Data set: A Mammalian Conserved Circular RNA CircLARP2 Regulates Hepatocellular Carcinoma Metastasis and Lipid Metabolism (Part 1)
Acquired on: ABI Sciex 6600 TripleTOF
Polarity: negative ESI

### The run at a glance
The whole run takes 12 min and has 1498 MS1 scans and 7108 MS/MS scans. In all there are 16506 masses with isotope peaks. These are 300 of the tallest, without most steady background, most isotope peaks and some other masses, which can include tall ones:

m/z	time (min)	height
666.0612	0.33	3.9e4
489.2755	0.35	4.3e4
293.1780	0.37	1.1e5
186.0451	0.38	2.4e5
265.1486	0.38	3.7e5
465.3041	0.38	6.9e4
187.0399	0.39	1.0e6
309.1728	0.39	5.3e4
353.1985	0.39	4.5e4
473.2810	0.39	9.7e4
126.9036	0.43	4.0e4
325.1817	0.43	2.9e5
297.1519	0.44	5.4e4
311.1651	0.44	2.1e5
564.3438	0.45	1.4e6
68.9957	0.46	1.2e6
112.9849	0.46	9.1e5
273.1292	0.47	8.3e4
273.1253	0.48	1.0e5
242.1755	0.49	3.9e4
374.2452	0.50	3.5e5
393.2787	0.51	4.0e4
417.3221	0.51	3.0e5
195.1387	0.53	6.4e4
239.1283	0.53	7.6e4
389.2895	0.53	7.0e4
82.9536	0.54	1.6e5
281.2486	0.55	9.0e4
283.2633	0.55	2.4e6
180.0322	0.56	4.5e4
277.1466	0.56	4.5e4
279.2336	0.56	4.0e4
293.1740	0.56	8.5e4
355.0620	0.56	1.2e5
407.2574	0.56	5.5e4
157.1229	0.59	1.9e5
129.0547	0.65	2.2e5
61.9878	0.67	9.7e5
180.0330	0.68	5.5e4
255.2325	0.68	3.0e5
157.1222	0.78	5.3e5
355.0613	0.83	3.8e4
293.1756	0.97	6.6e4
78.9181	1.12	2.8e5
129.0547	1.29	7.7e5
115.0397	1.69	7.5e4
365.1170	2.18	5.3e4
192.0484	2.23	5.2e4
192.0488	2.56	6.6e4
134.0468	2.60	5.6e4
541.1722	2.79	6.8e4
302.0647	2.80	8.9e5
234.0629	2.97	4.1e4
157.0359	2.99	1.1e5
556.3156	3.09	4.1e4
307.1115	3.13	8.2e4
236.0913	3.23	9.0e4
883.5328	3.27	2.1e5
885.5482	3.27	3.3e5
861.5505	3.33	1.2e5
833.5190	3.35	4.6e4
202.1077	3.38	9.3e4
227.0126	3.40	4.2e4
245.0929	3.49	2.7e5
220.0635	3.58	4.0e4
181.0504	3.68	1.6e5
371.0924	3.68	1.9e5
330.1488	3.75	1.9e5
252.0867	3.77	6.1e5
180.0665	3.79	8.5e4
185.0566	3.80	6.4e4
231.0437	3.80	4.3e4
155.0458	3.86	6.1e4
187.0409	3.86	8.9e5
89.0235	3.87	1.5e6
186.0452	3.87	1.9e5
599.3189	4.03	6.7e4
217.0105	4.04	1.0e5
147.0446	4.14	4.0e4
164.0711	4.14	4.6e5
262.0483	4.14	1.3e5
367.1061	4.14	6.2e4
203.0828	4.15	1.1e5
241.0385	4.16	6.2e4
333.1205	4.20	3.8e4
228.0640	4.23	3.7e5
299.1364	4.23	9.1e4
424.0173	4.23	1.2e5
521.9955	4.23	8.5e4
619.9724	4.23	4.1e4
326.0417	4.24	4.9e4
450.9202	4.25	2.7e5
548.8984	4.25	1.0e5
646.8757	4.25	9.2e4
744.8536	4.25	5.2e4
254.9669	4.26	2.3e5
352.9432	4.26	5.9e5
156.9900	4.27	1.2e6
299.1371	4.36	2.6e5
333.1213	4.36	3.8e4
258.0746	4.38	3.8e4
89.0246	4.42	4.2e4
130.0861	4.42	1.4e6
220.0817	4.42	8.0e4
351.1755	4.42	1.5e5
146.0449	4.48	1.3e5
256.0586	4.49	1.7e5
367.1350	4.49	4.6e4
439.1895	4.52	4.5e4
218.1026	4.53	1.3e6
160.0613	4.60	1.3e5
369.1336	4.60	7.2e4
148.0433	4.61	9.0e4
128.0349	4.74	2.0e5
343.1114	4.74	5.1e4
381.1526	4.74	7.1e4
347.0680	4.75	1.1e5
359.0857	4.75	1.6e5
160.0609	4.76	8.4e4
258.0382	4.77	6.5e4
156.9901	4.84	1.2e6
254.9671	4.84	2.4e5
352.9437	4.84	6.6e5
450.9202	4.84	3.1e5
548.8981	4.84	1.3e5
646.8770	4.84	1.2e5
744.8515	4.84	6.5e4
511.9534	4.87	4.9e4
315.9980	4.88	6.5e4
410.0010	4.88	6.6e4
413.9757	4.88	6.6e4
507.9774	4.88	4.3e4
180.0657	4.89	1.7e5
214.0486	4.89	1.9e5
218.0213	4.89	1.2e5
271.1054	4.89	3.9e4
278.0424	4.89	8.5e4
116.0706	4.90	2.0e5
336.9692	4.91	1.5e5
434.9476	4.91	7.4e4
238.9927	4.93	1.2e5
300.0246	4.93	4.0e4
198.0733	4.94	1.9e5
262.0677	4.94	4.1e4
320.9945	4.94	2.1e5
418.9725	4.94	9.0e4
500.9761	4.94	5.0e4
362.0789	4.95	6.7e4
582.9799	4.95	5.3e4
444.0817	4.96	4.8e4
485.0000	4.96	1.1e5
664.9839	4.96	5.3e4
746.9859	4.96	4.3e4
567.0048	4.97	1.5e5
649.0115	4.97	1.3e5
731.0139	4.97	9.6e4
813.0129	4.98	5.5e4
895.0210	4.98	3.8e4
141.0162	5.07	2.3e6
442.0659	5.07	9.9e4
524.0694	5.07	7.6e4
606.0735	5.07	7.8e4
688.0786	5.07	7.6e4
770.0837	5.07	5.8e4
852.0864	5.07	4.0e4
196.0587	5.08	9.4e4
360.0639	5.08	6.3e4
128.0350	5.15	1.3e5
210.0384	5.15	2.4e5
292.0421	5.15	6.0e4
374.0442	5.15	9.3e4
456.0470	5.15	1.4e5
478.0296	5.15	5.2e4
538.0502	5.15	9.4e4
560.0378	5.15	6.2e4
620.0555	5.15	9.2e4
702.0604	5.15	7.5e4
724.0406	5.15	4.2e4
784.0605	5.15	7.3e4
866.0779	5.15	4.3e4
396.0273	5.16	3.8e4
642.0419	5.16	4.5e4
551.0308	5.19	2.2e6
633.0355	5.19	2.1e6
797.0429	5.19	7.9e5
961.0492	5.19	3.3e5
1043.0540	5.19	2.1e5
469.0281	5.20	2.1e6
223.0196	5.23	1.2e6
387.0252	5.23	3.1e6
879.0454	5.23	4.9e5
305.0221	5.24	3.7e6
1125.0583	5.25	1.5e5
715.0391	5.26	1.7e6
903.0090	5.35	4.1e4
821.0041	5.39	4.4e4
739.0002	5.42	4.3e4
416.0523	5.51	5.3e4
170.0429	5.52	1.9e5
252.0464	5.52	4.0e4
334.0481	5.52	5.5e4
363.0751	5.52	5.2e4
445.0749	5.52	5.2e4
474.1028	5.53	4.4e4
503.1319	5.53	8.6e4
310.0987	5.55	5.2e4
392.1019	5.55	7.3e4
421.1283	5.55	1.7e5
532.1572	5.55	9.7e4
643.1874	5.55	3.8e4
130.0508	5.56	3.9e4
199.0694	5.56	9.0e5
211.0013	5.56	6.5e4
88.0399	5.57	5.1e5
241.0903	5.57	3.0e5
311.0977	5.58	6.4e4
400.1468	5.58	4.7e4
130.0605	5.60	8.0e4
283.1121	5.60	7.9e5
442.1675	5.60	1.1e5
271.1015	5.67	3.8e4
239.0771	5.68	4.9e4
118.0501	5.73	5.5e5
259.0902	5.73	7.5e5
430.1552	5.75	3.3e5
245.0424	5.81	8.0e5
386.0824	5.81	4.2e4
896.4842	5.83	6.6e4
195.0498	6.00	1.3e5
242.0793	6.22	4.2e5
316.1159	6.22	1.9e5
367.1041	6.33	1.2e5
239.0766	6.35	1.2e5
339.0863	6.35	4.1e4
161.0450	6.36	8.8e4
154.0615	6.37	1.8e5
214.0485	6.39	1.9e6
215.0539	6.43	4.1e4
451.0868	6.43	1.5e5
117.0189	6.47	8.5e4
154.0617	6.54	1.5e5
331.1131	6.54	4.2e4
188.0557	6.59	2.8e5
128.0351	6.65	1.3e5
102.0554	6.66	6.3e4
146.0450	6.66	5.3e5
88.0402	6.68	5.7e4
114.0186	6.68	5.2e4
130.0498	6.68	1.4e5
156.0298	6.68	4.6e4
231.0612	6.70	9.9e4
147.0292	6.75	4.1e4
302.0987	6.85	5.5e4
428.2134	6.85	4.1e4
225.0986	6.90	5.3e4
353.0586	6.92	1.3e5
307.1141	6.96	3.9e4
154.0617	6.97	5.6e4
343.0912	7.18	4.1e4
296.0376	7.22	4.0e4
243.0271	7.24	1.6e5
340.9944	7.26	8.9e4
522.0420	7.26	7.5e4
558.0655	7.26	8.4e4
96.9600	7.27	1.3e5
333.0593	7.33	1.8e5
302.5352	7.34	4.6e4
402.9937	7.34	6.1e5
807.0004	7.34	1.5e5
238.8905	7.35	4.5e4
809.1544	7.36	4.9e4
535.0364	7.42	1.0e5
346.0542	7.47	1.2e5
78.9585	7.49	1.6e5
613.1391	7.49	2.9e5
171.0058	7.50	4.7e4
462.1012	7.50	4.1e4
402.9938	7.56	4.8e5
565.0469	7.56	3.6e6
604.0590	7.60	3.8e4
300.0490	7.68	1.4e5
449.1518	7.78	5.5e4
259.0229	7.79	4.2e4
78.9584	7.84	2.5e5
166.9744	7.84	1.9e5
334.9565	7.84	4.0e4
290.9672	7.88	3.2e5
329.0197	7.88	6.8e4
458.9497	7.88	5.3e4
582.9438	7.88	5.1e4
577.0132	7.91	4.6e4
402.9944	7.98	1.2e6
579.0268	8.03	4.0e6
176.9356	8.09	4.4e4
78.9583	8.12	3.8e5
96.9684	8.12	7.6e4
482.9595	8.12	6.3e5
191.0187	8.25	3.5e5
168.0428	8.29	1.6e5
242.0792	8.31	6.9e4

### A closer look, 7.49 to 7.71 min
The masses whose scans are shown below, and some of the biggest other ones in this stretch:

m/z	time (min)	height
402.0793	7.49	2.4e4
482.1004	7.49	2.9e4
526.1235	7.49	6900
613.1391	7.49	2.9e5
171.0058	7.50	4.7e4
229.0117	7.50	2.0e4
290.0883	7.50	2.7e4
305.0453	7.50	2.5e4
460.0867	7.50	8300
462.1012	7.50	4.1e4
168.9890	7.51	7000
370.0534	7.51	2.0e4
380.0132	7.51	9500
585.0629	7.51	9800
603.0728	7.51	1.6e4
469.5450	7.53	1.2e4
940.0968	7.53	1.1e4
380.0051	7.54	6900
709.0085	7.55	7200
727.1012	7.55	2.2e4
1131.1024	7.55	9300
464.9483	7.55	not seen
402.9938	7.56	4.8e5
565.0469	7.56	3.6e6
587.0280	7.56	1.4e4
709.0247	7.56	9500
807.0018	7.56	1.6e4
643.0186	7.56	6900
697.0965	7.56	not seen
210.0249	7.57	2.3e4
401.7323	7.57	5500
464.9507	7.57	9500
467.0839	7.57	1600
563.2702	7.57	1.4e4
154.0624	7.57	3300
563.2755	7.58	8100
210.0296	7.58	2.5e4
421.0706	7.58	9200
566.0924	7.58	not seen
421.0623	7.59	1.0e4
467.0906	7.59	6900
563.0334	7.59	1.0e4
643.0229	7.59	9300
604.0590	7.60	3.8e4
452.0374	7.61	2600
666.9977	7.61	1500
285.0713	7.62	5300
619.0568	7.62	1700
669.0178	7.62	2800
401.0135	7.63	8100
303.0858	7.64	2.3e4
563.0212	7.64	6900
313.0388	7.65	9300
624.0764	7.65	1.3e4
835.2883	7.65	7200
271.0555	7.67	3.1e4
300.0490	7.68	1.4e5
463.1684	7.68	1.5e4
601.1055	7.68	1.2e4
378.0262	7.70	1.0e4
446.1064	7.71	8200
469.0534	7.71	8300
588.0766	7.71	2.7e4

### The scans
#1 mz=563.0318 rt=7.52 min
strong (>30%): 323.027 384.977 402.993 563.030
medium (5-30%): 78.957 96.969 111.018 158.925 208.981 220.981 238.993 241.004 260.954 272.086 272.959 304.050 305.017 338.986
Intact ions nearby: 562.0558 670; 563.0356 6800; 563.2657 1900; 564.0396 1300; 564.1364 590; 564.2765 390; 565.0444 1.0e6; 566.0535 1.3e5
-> Composition C15H21N2O17P2-; not identified further. This scan alone may not settle the call.

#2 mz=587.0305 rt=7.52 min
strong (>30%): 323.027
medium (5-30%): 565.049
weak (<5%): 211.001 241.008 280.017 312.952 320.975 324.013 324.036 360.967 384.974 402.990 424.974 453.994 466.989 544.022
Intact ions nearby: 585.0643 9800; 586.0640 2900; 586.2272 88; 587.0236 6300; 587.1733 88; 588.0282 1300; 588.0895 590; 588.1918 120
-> Composition C15H22N2NaO17P2-; not identified further. This ion alone may not settle the call.

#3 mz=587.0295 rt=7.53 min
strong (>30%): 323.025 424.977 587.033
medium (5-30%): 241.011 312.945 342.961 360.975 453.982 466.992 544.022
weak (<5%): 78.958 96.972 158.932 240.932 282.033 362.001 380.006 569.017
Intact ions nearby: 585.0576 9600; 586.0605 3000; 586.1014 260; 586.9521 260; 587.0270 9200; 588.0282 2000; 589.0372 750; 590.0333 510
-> Likely Uridine diphosphate glucose, O=c1nc(O)ccn1C1OC(COP(=O)(O)OP(=O)(O)OC2OC(CO)C(O)C(O)C2O)C(O)C1O or a close isomer (C15H24N2O17P2, [M+Na-2H]-). Class: Pyrimidine nucleotides. This ion alone may not settle the call.
Peaks: 78.958 = O3P-; 240.932 = C4H3O8P2-; 424.977 = C9H12N2NaO12P2- (loss of C6H10O5); 544.022 = C14H21NNaO16P2- (loss of HNCO); 569.017 = C15H20N2NaO16P2- (loss of H2O); 587.033 = precursor

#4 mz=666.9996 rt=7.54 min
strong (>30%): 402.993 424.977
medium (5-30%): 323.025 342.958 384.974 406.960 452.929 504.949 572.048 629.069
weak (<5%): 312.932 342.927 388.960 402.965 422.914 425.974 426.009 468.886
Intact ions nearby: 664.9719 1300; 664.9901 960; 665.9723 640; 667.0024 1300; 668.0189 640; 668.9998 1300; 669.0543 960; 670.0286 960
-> Reads as inorganic or metal-containing ion.

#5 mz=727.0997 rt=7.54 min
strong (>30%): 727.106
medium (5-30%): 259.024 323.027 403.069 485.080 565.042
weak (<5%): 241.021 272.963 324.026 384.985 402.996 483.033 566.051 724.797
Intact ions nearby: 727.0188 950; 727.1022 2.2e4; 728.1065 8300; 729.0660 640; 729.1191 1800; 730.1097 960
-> [M-H]- of C21H34N2O22P2; a weak lead is O=c1ccn(C2OC(COP(=O)(O)OP(=O)(O)OC3OC(CO)C(OC4OC(CO)C(O)C(O)C4O)C(O)C3O)C(O)C2O)c(=O)[nH]1 or something close to it.
Chance of each structure for C21H34N2O22P2 [M-H]-: O=c1ccn(C2OC(COP(=O)(O)OP(=O)(O)OC3OC(CO)C(OC4OC(CO)C(O)C(O)C4O)C(O)C3O)C(O)C2O)c(=O)[nH]1: 18%; O=c1nc(OC2OC(CO)C(O)C(O)C2O)ccn1C1OC(COP(=O)(O)OP(=O)(O)OC2OC(CO)C(O)C(O)C2O)C(O)C1O (in silico): 4%; O=c1ccn(C2OC(COP(=O)(OC3OC(CO)C(O)C(O)C3O)OP(=O)(O)OC3OC(CO)C(O)C(O)C3O)C(O)C2O)c(=O)[nH]1 (in silico): 3%; none of these: 75%

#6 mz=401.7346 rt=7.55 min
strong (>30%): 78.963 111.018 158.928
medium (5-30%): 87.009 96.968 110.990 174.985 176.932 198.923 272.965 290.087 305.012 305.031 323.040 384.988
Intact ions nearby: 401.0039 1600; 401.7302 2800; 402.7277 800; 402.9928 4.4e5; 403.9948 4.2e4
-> Reads as inorganic or metal-containing ion.

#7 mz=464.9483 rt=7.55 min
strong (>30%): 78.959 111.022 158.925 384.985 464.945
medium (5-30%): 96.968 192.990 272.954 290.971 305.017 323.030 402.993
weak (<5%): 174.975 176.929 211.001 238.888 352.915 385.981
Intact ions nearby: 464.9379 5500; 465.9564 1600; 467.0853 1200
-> Reads as inorganic or metal-containing ion.

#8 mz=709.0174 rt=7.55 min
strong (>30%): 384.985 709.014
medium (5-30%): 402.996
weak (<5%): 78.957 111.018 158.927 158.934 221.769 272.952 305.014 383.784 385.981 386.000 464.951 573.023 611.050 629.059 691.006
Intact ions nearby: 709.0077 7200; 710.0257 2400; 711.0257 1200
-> Ion C18H24N4O20P3-, likely [M-H]- of C18H25N4O20P3; structure open.

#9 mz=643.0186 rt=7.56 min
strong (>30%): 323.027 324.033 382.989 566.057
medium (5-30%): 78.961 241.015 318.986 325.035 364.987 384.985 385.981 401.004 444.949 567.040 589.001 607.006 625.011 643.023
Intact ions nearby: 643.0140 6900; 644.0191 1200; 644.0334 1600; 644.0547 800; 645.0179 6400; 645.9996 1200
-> Ion C17H22N2NaO19P2-, likely [M+Na-2H]- of C17H24N2O19P2; structure open. This ion alone may not settle the call.
Peaks: 625.011 = C17H20N2NaO18P2- (loss of H2O); 643.023 = precursor

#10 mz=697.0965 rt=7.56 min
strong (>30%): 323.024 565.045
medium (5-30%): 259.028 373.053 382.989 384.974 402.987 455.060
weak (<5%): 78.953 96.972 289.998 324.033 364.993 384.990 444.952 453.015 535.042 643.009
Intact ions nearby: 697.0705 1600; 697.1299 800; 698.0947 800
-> Tentative composition C20H31N2O21P2-. This scan alone may not settle the call.

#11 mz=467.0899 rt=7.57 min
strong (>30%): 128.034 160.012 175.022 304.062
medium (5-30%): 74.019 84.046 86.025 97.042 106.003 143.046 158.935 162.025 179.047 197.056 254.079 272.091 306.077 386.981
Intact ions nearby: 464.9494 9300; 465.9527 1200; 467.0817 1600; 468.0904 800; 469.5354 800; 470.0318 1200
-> Low-mass fragments fit 86.025 C3H4NO2-, 84.046 C4H6NO-.

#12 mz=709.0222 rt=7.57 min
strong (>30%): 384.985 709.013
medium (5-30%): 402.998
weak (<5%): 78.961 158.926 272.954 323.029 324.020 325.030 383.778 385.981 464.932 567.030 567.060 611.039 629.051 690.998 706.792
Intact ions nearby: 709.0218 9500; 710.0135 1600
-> Ion C18H24N4O20P3-, likely [M-H]- of C18H25N4O20P3; structure open. Class: Pyrimidine nucleotides.
Chance of each structure for C18H25N4O20P3 [M-H]-: O=c1ccn(C2OC(COP(=O)(O)OP(=O)(O)OP(=O)(O)OCC3OC(n4ccc(=O)[nH]c4=O)C(O)C3O)C(O)C2O)c(=O)[nH]1: 28%; O=c1ccn(C2OC(COP(=O)(O)OC3C(COP(=O)(O)O)OC(n4ccc(=O)[nH]c4=O)C3O)C(OP(=O)(O)O)C2O)c(=O)[nH]1: 15%; O=c1ccn(C2OC(COP(=O)(OCC3OC(n4ccc(=O)[nH]c4=O)C(O)C3O)OP(=O)(O)OP(=O)(O)O)C(O)C2O)c(=O)[nH]1: 10%; O=c1ccn(C2OC(COP(=O)(O)OC3C(CO)OC(n4ccc(=O)[nH]c4=O)C3OP(=O)(O)OP(=O)(O)O)C(O)C2O)c(=O)[nH]1: 6%; O=c1ccn(C2OC(COP(=O)(O)OP(=O)(O)OC3C(COP(=O)(O)O)OC(n4ccc(=O)[nH]c4=O)C3O)C(O)C2O)c(=O)[nH]1 (in silico): 4%; none of these: 37%
Peaks: 629.051 = C18H23N4O17P2- (loss of HPO3); 709.013 = precursor

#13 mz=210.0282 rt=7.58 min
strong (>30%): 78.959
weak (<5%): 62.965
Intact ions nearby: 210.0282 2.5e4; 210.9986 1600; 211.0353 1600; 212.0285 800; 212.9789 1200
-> Likely Phosphocreatine, CN(CC(=O)O)C(=N)NP(=O)(O)O (C4H10N3O5P, [M-H]-). Class: Carboxylic acids and derivatives.
Chance of each structure for C4H10N3O5P [M-H]-: Phosphocreatine, CN(CC(=O)O)C(=N)NP(=O)(O)O: 79%; CC(NC(=N)NP(=O)(O)O)C(=O)O (in silico): 3%; none of these: 18%
Peaks: 78.959 = O3P- metaphosphate

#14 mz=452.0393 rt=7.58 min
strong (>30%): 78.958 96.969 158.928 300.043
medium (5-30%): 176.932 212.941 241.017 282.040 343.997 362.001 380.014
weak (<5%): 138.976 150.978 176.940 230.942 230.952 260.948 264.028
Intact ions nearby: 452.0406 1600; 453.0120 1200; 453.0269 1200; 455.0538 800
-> Reads as inorganic or metal-containing ion. This scan alone may not settle the call.

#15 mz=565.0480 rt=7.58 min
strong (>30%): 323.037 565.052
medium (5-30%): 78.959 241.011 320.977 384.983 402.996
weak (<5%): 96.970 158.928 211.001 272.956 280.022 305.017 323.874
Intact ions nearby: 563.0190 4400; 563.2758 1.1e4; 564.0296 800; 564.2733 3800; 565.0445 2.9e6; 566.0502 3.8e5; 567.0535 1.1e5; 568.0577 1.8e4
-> Appears at about the same time as scan 3, and the two masses fit one molecule, C15H24N2O17P2, as [M+Na-2H]- there and [M-H]- here. So this ion is probably C15H23N2O17P2-.
Peaks: 78.959 = O3P-; 96.970 = H2O4P-; 402.996 = C9H13N2O12P2- (loss of C6H10O5); 565.052 = precursor

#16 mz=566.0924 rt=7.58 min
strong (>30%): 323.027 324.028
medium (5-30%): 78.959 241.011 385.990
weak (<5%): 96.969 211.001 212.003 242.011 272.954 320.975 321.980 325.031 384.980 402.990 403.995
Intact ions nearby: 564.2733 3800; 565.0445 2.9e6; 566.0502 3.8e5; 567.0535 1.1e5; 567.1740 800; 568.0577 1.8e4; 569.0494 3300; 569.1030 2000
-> Ranked ion formulas (unconfirmed): C20H25NO16P- 0.19.

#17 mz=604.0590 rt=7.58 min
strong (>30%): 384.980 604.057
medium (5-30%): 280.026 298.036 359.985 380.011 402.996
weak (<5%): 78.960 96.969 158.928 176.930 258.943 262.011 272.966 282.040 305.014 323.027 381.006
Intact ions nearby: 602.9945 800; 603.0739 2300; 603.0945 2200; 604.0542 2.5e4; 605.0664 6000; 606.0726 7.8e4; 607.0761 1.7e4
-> Ion C17H24N3O17P2-, likely [M-H]- of C17H25N3O17P2; structure open. Class: Pyrimidine nucleotides.
Chance of each structure for C17H25N3O17P2 [M-H]-: CC(=O)NC1C(OP(=O)(O)OP(=O)(O)OCC2OC(n3ccc(=O)[nH]c3=O)C(O)C2O)OC(CO)C(=O)C1O (in silico): 20%; none of these: 80%
Peaks: 78.960 = O3P-; 604.057 = precursor

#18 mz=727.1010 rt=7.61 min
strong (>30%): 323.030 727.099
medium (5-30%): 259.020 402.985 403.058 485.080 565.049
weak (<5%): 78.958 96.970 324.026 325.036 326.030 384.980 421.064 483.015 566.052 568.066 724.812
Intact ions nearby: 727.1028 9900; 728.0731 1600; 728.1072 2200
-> [M-H]- of C21H34N2O22P2; a weak lead is O=c1ccn(C2OC(COP(=O)(O)OP(=O)(O)OC3OC(CO)C(OC4OC(CO)C(O)C(O)C4O)C(O)C3O)C(O)C2O)c(=O)[nH]1 or something close to it.
Chance of each structure for C21H34N2O22P2 [M-H]-: O=c1ccn(C2OC(COP(=O)(O)OP(=O)(O)OC3OC(CO)C(OC4OC(CO)C(O)C(O)C4O)C(O)C3O)C(O)C2O)c(=O)[nH]1: 18%; O=c1nc(OC2OC(CO)C(O)C(O)C2O)ccn1C1OC(COP(=O)(O)OP(=O)(O)OC2OC(CO)C(O)C(O)C2O)C(O)C1O (in silico): 4%; O=c1ccn(C2OC(COP(=O)(OC3OC(CO)C(O)C(O)C3O)OP(=O)(O)OC3OC(CO)C(O)C(O)C3O)C(O)C2O)c(=O)[nH]1 (in silico): 3%; none of these: 75%
Peaks: 565.049 = C15H23N2O17P2- (loss of C6H10O5); 727.099 = precursor

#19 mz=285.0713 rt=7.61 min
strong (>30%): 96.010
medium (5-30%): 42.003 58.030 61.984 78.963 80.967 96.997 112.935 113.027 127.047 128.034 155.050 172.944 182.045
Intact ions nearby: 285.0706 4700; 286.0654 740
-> Tentative composition C11H13N2O7-.
Peaks: 58.030 = C2H4NO-; 96.010 = C4H2NO2- (loss of C7H11NO5); 128.034 = C5H6NO3- (loss of C6H7NO4); 182.045 = C8H8NO4- (loss of C3H5NO3)

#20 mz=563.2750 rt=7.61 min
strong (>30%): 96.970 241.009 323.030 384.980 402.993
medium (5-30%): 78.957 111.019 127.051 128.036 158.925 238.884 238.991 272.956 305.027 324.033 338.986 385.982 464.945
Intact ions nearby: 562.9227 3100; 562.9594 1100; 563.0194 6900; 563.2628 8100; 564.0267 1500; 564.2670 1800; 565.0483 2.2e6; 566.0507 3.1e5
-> Not annotated.

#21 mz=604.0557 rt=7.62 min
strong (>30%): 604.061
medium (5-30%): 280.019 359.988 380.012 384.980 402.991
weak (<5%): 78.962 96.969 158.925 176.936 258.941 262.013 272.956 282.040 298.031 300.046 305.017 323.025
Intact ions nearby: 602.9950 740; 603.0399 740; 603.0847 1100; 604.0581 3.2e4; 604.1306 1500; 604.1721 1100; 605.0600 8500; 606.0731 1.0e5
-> Ion C17H24N3O17P2-, likely [M-H]- of C17H25N3O17P2; structure open. Class: Pyrimidine nucleotides.
Chance of each structure for C17H25N3O17P2 [M-H]-: CC(=O)NC1C(OP(=O)(O)OP(=O)(O)OCC2OC(n3ccc(=O)[nH]c3=O)C(O)C2O)OC(CO)C(=O)C1O (in silico): 20%; none of these: 80%
Peaks: 96.969 = H2O4P-; 604.061 = precursor

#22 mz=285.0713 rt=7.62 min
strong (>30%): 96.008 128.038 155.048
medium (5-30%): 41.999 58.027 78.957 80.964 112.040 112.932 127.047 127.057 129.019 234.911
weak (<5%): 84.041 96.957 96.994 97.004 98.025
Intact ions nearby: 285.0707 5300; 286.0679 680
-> Ion C11H13N2O7-, likely [M-H]- of C11H14N2O7; structure open. Class: Carboxylic acids and derivatives.
Chance of each structure for C11H14N2O7 [M-H]-: CC(=O)NC1CC(=O)N(C(CCC(=O)O)C(=O)O)C1=O (in silico): 20%; none of these: 80%
Peaks: 41.999 = CNO-; 96.008 = C4H2NO2- (loss of C7H11NO5); 112.040 = C5H6NO2- (loss of C6H7NO5); 129.019 = C5H5O4- (loss of C6H8N2O3)

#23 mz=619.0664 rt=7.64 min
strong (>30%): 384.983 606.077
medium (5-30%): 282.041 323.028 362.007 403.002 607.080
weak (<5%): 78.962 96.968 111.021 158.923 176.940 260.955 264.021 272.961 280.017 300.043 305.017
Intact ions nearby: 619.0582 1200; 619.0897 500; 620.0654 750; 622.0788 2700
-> Tentative composition C17H25N4O17P2-. This scan alone may not settle the call. Some main peaks are unassigned, so the spectrum may be mixed.

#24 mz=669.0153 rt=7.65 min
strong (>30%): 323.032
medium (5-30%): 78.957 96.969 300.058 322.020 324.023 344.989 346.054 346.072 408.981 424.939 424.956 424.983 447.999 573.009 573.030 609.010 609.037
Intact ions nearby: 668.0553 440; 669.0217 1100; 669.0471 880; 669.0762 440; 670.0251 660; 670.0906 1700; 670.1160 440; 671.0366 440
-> Ranked ion formulas (unconfirmed): C25H18O20P- 0.23. The spectrum may be mixed.

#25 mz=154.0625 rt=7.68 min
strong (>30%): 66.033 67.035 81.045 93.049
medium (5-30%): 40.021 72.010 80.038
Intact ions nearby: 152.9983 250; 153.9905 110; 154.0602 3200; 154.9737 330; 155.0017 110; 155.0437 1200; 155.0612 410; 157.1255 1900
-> Tentative composition C6H8N3O2-. This scan alone may not settle the call. Some main peaks are unassigned, so the spectrum may be mixed.

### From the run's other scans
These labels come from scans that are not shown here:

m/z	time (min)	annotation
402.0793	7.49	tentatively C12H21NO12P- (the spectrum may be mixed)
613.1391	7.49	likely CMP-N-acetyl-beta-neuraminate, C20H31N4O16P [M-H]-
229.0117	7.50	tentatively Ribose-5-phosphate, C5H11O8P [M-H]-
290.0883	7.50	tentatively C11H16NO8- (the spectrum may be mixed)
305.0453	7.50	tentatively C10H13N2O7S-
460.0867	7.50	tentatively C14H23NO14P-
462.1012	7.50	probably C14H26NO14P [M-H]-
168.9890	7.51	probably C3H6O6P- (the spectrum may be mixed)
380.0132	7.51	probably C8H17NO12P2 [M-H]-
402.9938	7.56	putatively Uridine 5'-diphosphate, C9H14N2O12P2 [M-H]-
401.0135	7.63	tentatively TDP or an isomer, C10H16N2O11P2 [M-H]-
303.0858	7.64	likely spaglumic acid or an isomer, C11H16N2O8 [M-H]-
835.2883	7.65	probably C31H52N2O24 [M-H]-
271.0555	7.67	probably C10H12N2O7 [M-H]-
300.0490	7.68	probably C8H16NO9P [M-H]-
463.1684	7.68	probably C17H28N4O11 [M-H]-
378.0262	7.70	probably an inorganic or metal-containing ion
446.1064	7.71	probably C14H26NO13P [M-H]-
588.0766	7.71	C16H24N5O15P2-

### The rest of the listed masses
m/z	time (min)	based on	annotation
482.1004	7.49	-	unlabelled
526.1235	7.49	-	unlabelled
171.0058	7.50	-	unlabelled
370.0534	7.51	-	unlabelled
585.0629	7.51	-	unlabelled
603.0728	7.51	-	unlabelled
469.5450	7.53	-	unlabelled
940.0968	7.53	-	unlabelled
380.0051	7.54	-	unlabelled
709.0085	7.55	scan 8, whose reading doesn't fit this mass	unlabelled
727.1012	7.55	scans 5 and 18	tentatively O=c1ccn(C2OC(COP(=O)(O)OP(=O)(O)OC3OC(CO)C(OC4OC(CO)C(O)C(O)C4O)C(O)C3O)C(O)C2O)c(=O)[nH]1 or an isomer, C21H34N2O22P2 [M-H]-
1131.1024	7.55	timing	probably [2M-H]- of the molecule that gives 587.0280 (likely Uridine diphosphate glucose or an isomer)
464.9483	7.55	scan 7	probably an inorganic or metal-containing ion (not in the survey scan, so doubtful)
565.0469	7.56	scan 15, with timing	probably [M-H]- of the molecule that gives 587.0280 (likely Uridine diphosphate glucose or an isomer)
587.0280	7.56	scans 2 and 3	likely Uridine diphosphate glucose or an isomer, C15H24N2O17P2 [M+Na-2H]-
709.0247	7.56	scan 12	probably C18H25N4O20P3 [M-H]-
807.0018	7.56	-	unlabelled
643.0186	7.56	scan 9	probably C17H24N2O19P2 [M+Na-2H]-
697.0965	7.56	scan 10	tentatively C20H31N2O21P2- (not in the survey scan, so doubtful)
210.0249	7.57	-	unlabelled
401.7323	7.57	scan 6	probably an inorganic or metal-containing ion
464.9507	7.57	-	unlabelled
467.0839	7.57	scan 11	unlabelled
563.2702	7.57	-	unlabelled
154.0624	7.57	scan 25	tentatively C6H8N3O2- (the spectrum may be mixed)
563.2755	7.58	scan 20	unlabelled
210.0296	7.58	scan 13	likely Phosphocreatine, C4H10N3O5P [M-H]-
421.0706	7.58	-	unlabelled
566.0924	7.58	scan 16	unlabelled
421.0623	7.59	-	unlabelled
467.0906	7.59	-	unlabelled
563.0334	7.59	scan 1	probably C15H21N2O17P2-
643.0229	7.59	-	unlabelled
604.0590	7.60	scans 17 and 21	probably C17H25N3O17P2 [M-H]-
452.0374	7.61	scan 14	probably an inorganic or metal-containing ion
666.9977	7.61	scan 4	probably an inorganic or metal-containing ion
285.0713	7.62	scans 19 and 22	probably C11H14N2O7 [M-H]-
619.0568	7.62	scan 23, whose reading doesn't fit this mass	unlabelled
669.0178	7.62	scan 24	unlabelled
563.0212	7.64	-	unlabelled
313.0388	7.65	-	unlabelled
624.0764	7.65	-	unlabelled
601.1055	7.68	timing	probably [2M-H]- of the molecule that gives 300.0490 (C8H16NO9P)
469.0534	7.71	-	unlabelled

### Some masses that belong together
- At 7.56 min, 3 masses probably come from one molecule, likely Uridine diphosphate glucose or an isomer (C15H24N2O17P2): 587.0280 [M+Na-2H]-, 565.0469 [M-H]- and 1131.1024 [2M-H]-.
- At 7.68 min, 2 masses probably come from one molecule, C8H16NO9P: 300.0490 [M-H]- and 601.1055 [2M-H]-.